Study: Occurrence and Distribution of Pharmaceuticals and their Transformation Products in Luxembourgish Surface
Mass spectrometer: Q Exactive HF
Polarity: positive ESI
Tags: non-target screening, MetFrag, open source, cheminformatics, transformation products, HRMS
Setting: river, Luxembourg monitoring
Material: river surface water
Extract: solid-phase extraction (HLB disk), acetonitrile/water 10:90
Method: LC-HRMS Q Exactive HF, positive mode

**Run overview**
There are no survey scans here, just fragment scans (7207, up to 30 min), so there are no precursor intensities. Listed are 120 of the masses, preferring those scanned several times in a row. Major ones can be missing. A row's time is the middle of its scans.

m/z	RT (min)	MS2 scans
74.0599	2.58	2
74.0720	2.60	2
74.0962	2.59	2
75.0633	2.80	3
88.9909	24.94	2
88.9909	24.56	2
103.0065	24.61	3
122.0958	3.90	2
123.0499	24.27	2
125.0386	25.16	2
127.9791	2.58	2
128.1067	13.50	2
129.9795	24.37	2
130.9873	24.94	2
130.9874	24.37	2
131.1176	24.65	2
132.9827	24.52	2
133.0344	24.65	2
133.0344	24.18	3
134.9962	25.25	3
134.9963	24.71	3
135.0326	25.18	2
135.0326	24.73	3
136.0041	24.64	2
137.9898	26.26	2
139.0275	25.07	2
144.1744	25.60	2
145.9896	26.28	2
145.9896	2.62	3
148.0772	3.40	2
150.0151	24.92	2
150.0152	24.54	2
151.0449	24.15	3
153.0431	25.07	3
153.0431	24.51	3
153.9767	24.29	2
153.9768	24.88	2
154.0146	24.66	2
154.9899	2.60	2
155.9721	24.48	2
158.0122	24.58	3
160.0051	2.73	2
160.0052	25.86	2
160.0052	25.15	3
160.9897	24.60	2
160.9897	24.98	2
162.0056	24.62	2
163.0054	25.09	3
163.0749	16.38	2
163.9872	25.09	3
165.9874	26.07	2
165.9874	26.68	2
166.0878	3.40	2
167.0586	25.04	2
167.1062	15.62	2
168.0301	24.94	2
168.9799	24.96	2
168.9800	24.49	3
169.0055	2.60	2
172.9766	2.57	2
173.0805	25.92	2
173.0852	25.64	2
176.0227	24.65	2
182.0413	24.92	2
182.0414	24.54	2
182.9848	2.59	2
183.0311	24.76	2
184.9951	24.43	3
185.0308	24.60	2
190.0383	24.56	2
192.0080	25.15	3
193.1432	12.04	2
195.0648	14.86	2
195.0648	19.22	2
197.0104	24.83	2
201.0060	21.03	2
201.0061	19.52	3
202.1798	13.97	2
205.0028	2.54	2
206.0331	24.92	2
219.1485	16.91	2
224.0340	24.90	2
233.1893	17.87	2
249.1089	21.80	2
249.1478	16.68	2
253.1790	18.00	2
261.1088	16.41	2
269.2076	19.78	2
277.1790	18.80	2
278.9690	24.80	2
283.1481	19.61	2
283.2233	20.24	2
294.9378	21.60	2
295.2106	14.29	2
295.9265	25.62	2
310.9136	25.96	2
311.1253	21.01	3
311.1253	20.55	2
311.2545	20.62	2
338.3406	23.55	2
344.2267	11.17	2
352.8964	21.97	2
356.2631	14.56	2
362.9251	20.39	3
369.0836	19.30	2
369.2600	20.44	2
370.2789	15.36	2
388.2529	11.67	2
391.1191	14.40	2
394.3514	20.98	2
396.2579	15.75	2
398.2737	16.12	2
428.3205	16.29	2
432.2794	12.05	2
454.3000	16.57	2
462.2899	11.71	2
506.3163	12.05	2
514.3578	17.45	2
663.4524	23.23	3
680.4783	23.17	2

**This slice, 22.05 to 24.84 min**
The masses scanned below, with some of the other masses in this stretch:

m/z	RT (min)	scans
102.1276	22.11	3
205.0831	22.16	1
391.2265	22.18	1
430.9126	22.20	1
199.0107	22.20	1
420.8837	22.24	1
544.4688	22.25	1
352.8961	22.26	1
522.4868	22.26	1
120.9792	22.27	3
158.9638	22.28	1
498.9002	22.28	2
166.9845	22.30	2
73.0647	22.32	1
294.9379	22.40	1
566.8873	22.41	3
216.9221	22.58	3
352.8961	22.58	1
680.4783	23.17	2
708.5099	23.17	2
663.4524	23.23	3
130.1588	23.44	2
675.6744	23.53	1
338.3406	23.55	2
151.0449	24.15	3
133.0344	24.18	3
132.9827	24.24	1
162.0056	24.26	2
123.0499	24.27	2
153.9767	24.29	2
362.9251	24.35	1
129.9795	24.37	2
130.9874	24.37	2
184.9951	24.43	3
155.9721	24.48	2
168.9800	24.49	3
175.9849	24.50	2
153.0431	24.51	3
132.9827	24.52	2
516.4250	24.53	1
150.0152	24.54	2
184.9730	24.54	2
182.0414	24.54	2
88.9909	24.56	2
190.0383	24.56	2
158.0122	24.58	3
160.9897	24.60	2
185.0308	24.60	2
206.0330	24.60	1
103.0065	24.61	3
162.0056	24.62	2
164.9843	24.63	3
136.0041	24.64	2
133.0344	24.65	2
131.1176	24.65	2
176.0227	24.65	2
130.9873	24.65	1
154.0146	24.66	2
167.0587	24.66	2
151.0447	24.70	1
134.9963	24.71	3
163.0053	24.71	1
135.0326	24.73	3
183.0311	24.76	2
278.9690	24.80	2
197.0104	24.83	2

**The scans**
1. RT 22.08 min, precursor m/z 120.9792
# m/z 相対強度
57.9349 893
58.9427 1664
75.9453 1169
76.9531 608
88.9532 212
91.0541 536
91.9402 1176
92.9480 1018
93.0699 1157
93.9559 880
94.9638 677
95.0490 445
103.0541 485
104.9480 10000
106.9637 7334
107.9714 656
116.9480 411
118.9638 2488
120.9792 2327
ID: Likely inorganic or metal-containing ion.

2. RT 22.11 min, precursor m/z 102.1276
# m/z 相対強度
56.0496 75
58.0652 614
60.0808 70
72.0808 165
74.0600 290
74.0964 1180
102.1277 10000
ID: Fragment formulas: 74.0964 C4H12N+, 72.0808 C4H10N+, 60.0808 C3H10N+, 58.0652 C3H8N+. [M+H]+ of C6H15N, probably Triethylamine, CCN(CC)CC.
Chance of each structure for C6H15N [M+H]+: Triethylamine, CCN(CC)CC (0.77); none of these (0.23)

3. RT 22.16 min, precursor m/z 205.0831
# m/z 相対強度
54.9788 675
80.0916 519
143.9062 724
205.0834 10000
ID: Tentative composition C10H14NaO3+.

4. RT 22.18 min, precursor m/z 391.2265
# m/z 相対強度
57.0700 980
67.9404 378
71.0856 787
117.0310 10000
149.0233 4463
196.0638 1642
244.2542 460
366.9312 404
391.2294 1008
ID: Fragments with one fitting formula: 71.0856 C5H11+, 57.0700 C4H9+.

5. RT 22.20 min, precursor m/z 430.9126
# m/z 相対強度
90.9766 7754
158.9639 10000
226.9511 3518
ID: Likely salt cluster ion.

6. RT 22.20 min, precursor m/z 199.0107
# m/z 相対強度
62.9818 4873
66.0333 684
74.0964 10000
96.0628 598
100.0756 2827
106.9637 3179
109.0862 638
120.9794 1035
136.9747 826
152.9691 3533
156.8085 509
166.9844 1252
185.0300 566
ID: Likely inorganic or metal-containing ion.

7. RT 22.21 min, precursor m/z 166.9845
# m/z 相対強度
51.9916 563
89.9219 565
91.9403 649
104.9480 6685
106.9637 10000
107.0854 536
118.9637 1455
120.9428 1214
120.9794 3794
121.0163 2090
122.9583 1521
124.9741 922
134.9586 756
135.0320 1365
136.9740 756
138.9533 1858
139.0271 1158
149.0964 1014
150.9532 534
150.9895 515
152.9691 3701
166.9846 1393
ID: Likely inorganic or metal-containing ion.

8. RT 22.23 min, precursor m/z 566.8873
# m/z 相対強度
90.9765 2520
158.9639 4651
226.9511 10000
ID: Likely salt cluster ion.

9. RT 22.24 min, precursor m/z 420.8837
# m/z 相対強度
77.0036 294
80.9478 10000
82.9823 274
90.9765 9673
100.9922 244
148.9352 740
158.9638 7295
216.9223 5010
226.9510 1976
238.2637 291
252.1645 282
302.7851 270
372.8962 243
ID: Likely inorganic or metal-containing ion.

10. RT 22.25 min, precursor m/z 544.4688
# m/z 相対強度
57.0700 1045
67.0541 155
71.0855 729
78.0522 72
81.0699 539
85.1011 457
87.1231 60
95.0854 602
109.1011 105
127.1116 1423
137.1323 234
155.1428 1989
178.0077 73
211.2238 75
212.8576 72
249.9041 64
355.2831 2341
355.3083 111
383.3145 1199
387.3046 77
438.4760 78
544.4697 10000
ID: [M+Na]+ of Cer 33:2;O2, C33H63NO3. This ion alone may not settle the call.

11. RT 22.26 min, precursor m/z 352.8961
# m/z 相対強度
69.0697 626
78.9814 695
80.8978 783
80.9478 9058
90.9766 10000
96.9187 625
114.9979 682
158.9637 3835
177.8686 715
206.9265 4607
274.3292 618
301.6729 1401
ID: Likely inorganic or metal-containing ion.

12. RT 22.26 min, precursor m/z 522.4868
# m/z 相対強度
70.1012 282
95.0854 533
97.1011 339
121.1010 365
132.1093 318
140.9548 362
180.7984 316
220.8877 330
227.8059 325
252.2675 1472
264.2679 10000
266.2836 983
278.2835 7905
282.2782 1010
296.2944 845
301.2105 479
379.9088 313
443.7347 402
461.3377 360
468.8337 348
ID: Comes out with scan 10, and together they fit one molecule, C33H63NO3, as [M+Na]+ there and [M+H]+ here. Assigned ions: 296.2944 C19H38NO+, 282.2782 C18H36NO+, 278.2835 C19H36N+, 266.2836 C18H36N+, 264.2679 C18H34N+, 252.2675 C17H34N+. Cer 33:2;O2, C33H63NO3, [M+H]+; ceramide by its class-specific fragments. Sum composition; the individual chains are not resolved.

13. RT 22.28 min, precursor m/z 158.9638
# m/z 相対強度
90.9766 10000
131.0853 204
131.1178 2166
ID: Likely salt cluster ion. A better scan would help confirm this.

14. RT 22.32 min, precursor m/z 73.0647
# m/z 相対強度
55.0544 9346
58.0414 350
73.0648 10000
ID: C4H9O+; most likely C4H8O as [M+H]+. No structure assigned. Class: Organooxygen compounds.
Chance of each structure for C4H8O [M+H]+: Butanone, CCC(C)=O (0.47); 2-methylpropanal, CC(C)C=O (0.11); none of these (0.42)

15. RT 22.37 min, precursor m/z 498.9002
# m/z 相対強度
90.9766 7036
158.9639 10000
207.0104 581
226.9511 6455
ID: Likely salt cluster ion.

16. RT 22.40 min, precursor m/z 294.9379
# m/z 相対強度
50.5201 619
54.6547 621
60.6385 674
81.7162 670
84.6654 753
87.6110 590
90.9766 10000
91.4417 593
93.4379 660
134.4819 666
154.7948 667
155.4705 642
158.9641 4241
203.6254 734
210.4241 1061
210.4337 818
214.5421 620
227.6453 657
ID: Likely salt cluster ion. A better scan would help confirm this.

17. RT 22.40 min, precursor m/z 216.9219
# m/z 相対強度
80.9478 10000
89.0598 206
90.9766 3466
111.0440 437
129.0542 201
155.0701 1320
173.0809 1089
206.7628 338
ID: Probably not a sample metabolite as such: salt cluster ion, C2H2O4ClNa4+.

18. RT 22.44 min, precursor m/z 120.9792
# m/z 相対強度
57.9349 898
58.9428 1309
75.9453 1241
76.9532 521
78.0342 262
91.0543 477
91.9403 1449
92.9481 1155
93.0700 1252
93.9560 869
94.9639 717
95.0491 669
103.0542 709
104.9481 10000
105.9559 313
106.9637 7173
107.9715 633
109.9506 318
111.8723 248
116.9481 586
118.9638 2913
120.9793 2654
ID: Likely inorganic or metal-containing ion.

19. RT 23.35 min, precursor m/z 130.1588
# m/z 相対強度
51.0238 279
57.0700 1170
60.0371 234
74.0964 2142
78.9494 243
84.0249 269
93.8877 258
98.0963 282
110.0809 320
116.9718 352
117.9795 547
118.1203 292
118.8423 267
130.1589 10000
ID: Fragments: 74.0964 C4H12N+, 57.0700 C4H9+. The ion is C8H20N+.

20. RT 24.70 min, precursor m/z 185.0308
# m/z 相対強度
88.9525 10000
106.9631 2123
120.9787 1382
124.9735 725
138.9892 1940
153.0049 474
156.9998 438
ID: Likely inorganic or metal-containing ion.

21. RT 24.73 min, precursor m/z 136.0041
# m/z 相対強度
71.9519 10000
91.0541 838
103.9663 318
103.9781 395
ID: Likely inorganic or metal-containing ion. A better scan would help confirm this.

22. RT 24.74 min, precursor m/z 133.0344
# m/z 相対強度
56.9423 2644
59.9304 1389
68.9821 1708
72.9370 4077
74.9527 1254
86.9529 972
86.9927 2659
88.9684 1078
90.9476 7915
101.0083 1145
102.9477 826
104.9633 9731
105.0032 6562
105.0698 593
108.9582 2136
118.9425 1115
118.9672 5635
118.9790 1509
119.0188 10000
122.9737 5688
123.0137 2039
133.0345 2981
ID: Probably not a sample metabolite as such: magnesium adduct ion, MgC3H9O4+. A better scan would help confirm this.

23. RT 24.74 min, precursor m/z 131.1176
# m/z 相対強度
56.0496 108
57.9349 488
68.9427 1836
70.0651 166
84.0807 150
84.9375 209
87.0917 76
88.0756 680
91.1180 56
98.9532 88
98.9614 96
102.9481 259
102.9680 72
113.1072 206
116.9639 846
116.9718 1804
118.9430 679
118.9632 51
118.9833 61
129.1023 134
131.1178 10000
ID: Fragments: 113.1072 C6H13N2+, 88.0756 C4H10NO+, 70.0651 C4H8N+. The ion is C6H15N2O+.

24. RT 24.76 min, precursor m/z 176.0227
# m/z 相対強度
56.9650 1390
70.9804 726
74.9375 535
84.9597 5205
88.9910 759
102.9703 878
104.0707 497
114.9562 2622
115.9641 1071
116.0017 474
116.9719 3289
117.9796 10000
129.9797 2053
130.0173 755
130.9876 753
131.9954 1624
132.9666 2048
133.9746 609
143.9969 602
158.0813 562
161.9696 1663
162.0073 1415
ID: Likely inorganic or metal-containing ion.

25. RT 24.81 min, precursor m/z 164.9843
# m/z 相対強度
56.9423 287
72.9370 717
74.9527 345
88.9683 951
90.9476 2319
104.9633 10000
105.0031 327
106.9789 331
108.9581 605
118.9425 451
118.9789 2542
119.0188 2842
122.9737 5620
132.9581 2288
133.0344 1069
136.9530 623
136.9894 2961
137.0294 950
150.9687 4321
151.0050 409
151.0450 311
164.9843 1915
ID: Likely inorganic or metal-containing ion.

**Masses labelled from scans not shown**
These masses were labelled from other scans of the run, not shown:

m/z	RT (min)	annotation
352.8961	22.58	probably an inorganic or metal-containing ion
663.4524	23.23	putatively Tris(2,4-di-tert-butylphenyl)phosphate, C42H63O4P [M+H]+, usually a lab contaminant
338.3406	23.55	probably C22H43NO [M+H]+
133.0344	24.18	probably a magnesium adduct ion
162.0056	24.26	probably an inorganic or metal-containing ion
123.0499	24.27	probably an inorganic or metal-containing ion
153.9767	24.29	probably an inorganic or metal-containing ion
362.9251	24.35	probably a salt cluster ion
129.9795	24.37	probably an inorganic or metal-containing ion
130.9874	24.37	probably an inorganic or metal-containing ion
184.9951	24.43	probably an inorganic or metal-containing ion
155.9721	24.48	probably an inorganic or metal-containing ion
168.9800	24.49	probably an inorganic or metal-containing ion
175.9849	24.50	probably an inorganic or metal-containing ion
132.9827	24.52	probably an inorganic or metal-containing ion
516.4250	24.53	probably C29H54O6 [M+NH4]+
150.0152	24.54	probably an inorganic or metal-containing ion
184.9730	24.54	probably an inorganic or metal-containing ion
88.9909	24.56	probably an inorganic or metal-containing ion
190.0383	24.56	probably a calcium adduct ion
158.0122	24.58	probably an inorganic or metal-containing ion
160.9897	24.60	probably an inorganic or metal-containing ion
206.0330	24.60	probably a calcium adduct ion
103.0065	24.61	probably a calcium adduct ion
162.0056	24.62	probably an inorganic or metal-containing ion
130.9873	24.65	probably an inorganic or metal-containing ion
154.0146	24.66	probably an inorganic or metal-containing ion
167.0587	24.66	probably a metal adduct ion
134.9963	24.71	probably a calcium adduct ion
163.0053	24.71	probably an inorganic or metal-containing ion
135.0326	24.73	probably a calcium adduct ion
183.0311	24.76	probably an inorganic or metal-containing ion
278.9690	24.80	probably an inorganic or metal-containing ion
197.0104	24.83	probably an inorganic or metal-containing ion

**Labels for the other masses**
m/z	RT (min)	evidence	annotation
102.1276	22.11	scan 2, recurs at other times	likely Triethylamine, C6H15N [M+H]+, usually a lab contaminant (perhaps background, or a peak's tail)
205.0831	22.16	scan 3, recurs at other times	tentatively C10H14NaO3+ (perhaps background, or a peak's tail)
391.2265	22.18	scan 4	not assigned
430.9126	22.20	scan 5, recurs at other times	probably a salt cluster ion (perhaps background, or a peak's tail)
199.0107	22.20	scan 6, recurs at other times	probably an inorganic or metal-containing ion (perhaps background, or a peak's tail)
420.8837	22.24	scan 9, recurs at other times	probably an inorganic or metal-containing ion (perhaps background, or a peak's tail)
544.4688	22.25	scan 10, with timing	probably [M+Na]+ of the molecule that gives 522.4868 (Cer 33:2;O2)
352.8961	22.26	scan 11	probably an inorganic or metal-containing ion
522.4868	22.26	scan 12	Cer 33:2;O2, C33H63NO3 [M+H]+
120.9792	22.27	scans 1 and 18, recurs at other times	probably an inorganic or metal-containing ion (perhaps background, or a peak's tail)
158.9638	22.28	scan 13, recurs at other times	probably a salt cluster ion (perhaps background, or a peak's tail)
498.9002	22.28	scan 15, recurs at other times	probably a salt cluster ion (perhaps background, or a peak's tail)
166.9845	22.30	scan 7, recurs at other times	probably an inorganic or metal-containing ion (perhaps background, or a peak's tail)
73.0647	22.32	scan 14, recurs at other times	probably C4H8O [M+H]+ (perhaps background, or a peak's tail)
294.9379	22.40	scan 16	probably a salt cluster ion
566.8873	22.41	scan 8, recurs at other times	probably a salt cluster ion (perhaps background, or a peak's tail)
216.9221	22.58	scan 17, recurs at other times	probably a salt cluster ion (perhaps background, or a peak's tail)
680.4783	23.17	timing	probably [M+NH4]+ of the molecule that gives 663.4524 (putatively Tris(2,4-di-tert-butylphenyl)phosphate), usually a lab contaminant
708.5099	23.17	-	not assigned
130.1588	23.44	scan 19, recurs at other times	probably C8H20N+ (perhaps background, or a peak's tail)
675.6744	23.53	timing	probably [2M+H]+ of the molecule that gives 338.3406 (C22H43NO)
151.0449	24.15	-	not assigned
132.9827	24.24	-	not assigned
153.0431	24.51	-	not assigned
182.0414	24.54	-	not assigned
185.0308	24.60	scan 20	probably an inorganic or metal-containing ion
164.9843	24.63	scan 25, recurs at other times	probably an inorganic or metal-containing ion (perhaps background, or a peak's tail)
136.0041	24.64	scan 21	probably an inorganic or metal-containing ion
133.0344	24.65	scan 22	probably a magnesium adduct ion
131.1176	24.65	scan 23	probably C6H15N2O+
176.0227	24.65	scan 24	probably an inorganic or metal-containing ion
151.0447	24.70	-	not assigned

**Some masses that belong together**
- At 22.26 min, 2 masses probably come from one molecule, Cer 33:2;O2 (C33H63NO3): 522.4868 [M+H]+ and 544.4688 [M+Na]+.
- At 23.23 min, 2 masses probably come from one molecule, putatively Tris(2,4-di-tert-butylphenyl)phosphate (C42H63O4P), usually a lab contaminant: 663.4524 [M+H]+ and 680.4783 [M+NH4]+.
- At 23.55 min, 2 masses probably come from one molecule, C22H43NO: 338.3406 [M+H]+ and 675.6744 [2M+H]+.